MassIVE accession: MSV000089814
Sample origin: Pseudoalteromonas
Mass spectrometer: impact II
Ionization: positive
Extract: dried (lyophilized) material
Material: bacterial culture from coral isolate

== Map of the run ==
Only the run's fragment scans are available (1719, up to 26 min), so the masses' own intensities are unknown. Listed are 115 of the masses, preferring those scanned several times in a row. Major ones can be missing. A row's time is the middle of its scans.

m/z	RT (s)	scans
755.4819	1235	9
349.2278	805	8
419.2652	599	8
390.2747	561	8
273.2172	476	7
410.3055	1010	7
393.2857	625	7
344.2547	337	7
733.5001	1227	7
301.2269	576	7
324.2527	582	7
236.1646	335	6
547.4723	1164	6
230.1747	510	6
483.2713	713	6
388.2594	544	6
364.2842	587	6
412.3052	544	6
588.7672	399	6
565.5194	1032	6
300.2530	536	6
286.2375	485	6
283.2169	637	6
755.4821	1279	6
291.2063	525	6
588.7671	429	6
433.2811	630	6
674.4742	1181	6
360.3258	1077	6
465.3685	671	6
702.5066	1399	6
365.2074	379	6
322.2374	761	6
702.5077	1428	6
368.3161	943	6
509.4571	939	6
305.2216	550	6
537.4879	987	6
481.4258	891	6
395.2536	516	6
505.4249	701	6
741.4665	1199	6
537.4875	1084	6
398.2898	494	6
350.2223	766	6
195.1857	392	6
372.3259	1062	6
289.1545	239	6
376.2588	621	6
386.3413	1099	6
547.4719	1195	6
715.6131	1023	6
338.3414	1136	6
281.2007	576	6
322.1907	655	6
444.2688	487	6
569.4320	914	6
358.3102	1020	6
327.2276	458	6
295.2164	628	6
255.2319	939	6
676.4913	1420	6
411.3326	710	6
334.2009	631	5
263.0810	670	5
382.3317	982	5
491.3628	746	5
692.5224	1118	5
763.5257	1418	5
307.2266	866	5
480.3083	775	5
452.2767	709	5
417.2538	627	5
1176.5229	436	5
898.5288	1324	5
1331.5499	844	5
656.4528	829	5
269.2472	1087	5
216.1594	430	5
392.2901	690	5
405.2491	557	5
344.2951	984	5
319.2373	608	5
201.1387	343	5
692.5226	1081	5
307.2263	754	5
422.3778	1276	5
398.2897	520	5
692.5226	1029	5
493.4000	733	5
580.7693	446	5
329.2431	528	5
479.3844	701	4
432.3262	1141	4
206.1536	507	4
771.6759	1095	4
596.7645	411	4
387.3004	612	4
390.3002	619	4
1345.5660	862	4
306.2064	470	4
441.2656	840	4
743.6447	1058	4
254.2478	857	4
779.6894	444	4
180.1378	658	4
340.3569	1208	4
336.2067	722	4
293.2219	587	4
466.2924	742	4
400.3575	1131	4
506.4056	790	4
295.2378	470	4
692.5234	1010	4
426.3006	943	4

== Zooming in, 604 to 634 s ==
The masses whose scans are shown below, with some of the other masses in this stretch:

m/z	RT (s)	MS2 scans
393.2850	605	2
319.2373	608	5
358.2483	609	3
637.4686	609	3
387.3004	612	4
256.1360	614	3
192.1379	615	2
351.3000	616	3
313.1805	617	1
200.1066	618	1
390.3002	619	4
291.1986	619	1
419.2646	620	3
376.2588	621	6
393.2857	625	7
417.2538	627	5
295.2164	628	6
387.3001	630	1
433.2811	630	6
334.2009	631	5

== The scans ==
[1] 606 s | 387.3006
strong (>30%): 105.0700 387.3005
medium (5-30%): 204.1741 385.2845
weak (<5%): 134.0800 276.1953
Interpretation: Composition C24H39N2O2+; not identified further. Estimated probability 0.94.

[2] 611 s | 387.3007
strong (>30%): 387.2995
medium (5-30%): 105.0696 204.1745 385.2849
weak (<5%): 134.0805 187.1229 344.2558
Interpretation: Tentative composition C24H39N2O2+. Estimated probability 0.69.

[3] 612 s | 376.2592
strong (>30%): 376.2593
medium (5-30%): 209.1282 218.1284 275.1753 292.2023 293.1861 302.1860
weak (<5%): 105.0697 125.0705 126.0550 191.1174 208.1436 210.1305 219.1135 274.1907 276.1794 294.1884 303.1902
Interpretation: Likely CC(C)(C)C(=O)Nc1cc(NC(=O)C(C)(C)C)cc(NC(=O)C(C)(C)C)c1 (C21H33N3O3, [M+H]+). Estimated probability 0.71. Likely class: Benzene and substituted derivatives.
Chance of each structure for C21H33N3O3 [M+H]+: CC(C)(C)C(=O)Nc1cc(NC(=O)C(C)(C)C)cc(NC(=O)C(C)(C)C)c1, p=0.71; not listed, p=0.29

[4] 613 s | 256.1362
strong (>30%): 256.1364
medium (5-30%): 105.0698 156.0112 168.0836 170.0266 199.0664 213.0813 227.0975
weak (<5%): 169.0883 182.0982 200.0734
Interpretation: C13H22NO2S+; most likely C13H21NO2S as [M+H]+. No structure assigned. Estimated probability 0.88.
Chance of each structure for C13H21NO2S [M+H]+: 5-(dibutylamino)thiophene-2-carboxylic acid, CCCCN(CCCC)c1ccc(C(=O)O)s1, p=0.18; 4-(dibutylamino)thiophene-2-carboxylic acid, CCCCN(CCCC)c1csc(C(=O)O)c1, p=0.13; not listed, p=0.69

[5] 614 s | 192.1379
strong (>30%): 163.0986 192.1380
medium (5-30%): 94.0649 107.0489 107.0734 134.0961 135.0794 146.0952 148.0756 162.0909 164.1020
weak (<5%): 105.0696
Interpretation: C12H18NO+; most likely C12H17NO as [M+H]+. No structure assigned. Estimated probability 0.85.
Chance of each structure for C12H17NO [M+H]+: 4-(diethylamino)-2-methylbenzaldehyde, CCN(CC)c1ccc(C=O)c(C)c1, p=0.17; not listed, p=0.83

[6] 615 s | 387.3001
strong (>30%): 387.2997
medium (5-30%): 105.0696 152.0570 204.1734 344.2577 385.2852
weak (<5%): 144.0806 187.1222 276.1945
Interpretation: Tentative composition C24H39N2O2+. Estimated probability 0.69.

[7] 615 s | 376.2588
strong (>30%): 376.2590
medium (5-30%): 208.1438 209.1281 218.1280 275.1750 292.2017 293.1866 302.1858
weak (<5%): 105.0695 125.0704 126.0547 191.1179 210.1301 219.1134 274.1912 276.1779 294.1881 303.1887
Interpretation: Likely CC(C)(C)C(=O)Nc1cc(NC(=O)C(C)(C)C)cc(NC(=O)C(C)(C)C)c1 (C21H33N3O3, [M+H]+). Estimated probability 0.71. Likely class: Benzene and substituted derivatives.
Chance of each structure for C21H33N3O3 [M+H]+: CC(C)(C)C(=O)Nc1cc(NC(=O)C(C)(C)C)cc(NC(=O)C(C)(C)C)c1, p=0.71; not listed, p=0.29

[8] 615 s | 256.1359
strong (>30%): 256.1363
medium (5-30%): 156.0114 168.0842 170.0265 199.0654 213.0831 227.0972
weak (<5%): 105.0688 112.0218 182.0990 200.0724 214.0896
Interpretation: C13H22NO2S+; most likely C13H21NO2S as [M+H]+. No structure assigned. Estimated probability 0.89.
Chance of each structure for C13H21NO2S [M+H]+: 5-(dibutylamino)thiophene-2-carboxylic acid, CCCCN(CCCC)c1ccc(C(=O)O)s1, p=0.18; 4-(dibutylamino)thiophene-2-carboxylic acid, CCCCN(CCCC)c1csc(C(=O)O)c1, p=0.13; not listed, p=0.69

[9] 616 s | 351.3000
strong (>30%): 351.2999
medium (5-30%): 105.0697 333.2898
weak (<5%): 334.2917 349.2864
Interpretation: Composition C21H39N2O2+; not identified further. Estimated probability 0.94.

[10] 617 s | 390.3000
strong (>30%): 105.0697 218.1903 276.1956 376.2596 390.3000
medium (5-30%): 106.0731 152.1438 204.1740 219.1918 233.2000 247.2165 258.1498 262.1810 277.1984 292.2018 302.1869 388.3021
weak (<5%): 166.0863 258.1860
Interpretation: C24H40NO3+; most likely C24H39NO3 as [M+H]+. No structure assigned. Estimated probability 0.72.

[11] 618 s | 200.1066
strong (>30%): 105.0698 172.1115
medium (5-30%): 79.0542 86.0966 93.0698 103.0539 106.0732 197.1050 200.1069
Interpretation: Composition C13H14NO+; not identified further. Estimated probability 0.99.
Chance of each structure: 1-(2-phenylethyl)pyridin-1-ium-3-ol, Oc1ccc[n+](CCc2ccccc2)c1 as [M]+, p=0.14; 1-(2-phenylethyl)pyridin-4-one, O=c1ccn(CCc2ccccc2)cc1 as [M+H]+, p=0.04; 1-(2-phenylethyl)pyrrole-2-carbaldehyde, O=Cc1cccn1CCc1ccccc1 as [M+H]+, p=0.04; not listed, p=0.78

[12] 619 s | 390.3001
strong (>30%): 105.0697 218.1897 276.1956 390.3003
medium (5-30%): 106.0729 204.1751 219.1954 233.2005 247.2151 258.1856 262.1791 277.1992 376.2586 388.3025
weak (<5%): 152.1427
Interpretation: C24H40NO3+; most likely C24H39NO3 as [M+H]+. No structure assigned. Estimated probability 0.72.

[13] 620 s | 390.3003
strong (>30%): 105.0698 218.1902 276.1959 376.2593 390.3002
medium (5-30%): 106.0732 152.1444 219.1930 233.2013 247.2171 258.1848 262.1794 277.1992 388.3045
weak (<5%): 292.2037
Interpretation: C24H40NO3+; most likely C24H39NO3 as [M+H]+. No structure assigned. Estimated probability 0.71.

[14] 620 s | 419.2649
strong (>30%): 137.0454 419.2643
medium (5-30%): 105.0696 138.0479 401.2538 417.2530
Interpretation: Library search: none. Tentative formulas, best first: C22H35N4O4+, score 0.46. By mass alone: 105.0696 C8H9+.

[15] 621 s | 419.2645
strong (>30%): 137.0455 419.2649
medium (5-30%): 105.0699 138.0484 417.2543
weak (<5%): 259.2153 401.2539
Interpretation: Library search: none. Tentative formulas, best first: C22H35N4O4+, score 0.39. By mass alone: 105.0699 C8H9+.

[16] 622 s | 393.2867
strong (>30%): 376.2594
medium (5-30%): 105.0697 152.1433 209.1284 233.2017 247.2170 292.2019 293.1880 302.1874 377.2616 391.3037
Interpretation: Elutes with scan 3, and the two masses fit one molecule, C21H33N3O3, as [M+H]+ there and [M+NH4]+ here. Tentatively CC(C)(C)C(=O)Nc1cc(NC(=O)C(C)(C)C)cc(NC(=O)C(C)(C)C)c1 (C21H33N3O3, [M+NH4]+). Estimated probability 0.64. Likely class: Benzene and substituted derivatives.
Chance of each structure for C21H33N3O3 [M+NH4]+: CC(C)(C)C(=O)Nc1cc(NC(=O)C(C)(C)C)cc(NC(=O)C(C)(C)C)c1, p=0.64; N-[3,5-bis(2-methylbutanoylamino)phenyl]-2-methylbutanamide, CCC(C)C(=O)Nc1cc(NC(=O)C(C)CC)cc(NC(=O)C(C)CC)c1, p=0.05; not listed, p=0.31

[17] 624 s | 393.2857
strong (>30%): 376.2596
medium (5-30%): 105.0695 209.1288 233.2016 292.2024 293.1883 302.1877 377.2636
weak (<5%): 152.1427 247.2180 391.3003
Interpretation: Appears at about the same time as scan 3, and the two masses fit one molecule, C21H33N3O3, as [M+H]+ there and [M+NH4]+ here. Tentatively CC(C)(C)C(=O)Nc1cc(NC(=O)C(C)(C)C)cc(NC(=O)C(C)(C)C)c1 (C21H33N3O3, [M+NH4]+). Estimated probability 0.65. Likely class: Benzene and substituted derivatives.
Chance of each structure for C21H33N3O3 [M+NH4]+: CC(C)(C)C(=O)Nc1cc(NC(=O)C(C)(C)C)cc(NC(=O)C(C)(C)C)c1, p=0.65; N-[3,5-bis(2-methylbutanoylamino)phenyl]-2-methylbutanamide, CCC(C)C(=O)Nc1cc(NC(=O)C(C)CC)cc(NC(=O)C(C)CC)c1, p=0.05; not listed, p=0.30

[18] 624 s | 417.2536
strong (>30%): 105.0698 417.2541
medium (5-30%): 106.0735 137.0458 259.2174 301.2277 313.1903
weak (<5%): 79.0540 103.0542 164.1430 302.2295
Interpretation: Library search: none. Formula: undetermined. By mass alone: 105.0698 C8H9+, 103.0542 C8H7+, 79.0540 C6H7+.

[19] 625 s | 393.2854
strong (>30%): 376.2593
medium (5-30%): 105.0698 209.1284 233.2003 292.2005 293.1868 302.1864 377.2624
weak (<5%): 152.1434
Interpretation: This mass peaks at the same time as that of scan 3, and the two masses fit one molecule, C21H33N3O3, as [M+H]+ there and [M+NH4]+ here. Tentatively CC(C)(C)C(=O)Nc1cc(NC(=O)C(C)(C)C)cc(NC(=O)C(C)(C)C)c1 (C21H33N3O3, [M+NH4]+). Estimated probability 0.66. Likely class: Benzene and substituted derivatives.
Chance of each structure for C21H33N3O3 [M+NH4]+: CC(C)(C)C(=O)Nc1cc(NC(=O)C(C)(C)C)cc(NC(=O)C(C)(C)C)c1, p=0.66; N-[3,5-bis(2-methylbutanoylamino)phenyl]-2-methylbutanamide, CCC(C)C(=O)Nc1cc(NC(=O)C(C)CC)cc(NC(=O)C(C)CC)c1, p=0.05; not listed, p=0.29

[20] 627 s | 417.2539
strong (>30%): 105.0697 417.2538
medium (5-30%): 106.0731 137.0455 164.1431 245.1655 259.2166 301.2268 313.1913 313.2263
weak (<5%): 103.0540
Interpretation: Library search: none. Formula: undetermined. By mass alone: 164.1431 C11H18N+, 105.0697 C8H9+.

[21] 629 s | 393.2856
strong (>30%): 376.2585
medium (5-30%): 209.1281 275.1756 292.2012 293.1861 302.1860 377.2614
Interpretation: This mass peaks at the same time as that of scan 3, and the two masses fit one molecule, C21H33N3O3, as [M+H]+ there and [M+NH4]+ here. Tentatively CC(C)(C)C(=O)Nc1cc(NC(=O)C(C)(C)C)cc(NC(=O)C(C)(C)C)c1 (C21H33N3O3, [M+NH4]+). Estimated probability 0.67. Likely class: Benzene and substituted derivatives.
Chance of each structure for C21H33N3O3 [M+NH4]+: CC(C)(C)C(=O)Nc1cc(NC(=O)C(C)(C)C)cc(NC(=O)C(C)(C)C)c1, p=0.67; N-[3,5-bis(2-methylbutanoylamino)phenyl]-2-methylbutanamide, CCC(C)C(=O)Nc1cc(NC(=O)C(C)CC)cc(NC(=O)C(C)CC)c1, p=0.05; not listed, p=0.28

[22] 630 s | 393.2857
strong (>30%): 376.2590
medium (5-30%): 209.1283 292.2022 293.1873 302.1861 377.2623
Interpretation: This mass peaks at the same time as that of scan 3, and together they fit one molecule, C21H33N3O3, as [M+H]+ there and [M+NH4]+ here. Tentatively CC(C)(C)C(=O)Nc1cc(NC(=O)C(C)(C)C)cc(NC(=O)C(C)(C)C)c1 (C21H33N3O3, [M+NH4]+). Estimated probability 0.67. Likely class: Benzene and substituted derivatives.
Chance of each structure for C21H33N3O3 [M+NH4]+: CC(C)(C)C(=O)Nc1cc(NC(=O)C(C)(C)C)cc(NC(=O)C(C)(C)C)c1, p=0.67; N-[3,5-bis(2-methylbutanoylamino)phenyl]-2-methylbutanamide, CCC(C)C(=O)Nc1cc(NC(=O)C(C)CC)cc(NC(=O)C(C)CC)c1, p=0.05; not listed, p=0.28

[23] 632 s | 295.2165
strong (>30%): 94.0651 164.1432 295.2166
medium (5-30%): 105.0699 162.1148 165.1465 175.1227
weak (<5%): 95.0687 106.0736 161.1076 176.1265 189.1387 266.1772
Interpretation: Composition C20H27N2+; not identified further. Estimated probability 0.96.

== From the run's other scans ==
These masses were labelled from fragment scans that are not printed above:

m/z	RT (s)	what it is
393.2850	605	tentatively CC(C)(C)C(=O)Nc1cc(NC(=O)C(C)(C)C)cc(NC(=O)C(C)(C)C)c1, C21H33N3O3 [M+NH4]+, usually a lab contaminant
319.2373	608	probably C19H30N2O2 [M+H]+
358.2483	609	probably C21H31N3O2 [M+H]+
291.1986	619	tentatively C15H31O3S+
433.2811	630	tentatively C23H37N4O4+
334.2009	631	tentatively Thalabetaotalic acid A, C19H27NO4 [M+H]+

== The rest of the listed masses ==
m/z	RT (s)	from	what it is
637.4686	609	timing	probably [2M+H]+ of the molecule that gives 319.2373 (C19H30N2O2)
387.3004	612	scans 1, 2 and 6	C24H39N2O2+
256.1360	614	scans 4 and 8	probably C13H21NO2S [M+H]+
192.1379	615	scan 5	probably C12H17NO [M+H]+
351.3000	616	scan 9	C21H39N2O2+
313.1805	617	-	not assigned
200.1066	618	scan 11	C13H14NO+
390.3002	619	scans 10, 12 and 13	probably C24H39NO3 [M+H]+
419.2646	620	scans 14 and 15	not assigned
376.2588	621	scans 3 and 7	likely CC(C)(C)C(=O)Nc1cc(NC(=O)C(C)(C)C)cc(NC(=O)C(C)(C)C)c1, C21H33N3O3 [M+H]+, usually a lab contaminant
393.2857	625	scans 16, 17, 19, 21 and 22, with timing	probably [M+NH4]+ of the molecule that gives 376.2588 (C21H33N3O3), usually a lab contaminant
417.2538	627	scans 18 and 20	not assigned
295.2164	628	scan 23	C20H27N2+
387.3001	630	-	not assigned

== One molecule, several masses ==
- At 608 s, 2 masses probably come from one molecule, C19H30N2O2: 319.2373 [M+H]+ and 637.4686 [2M+H]+.
- At 621 s, 2 masses probably come from one molecule, likely CC(C)(C)C(=O)Nc1cc(NC(=O)C(C)(C)C)cc(NC(=O)C(C)(C)C)c1 (C21H33N3O3), usually a lab contaminant: 376.2588 [M+H]+ and 393.2857 [M+NH4]+.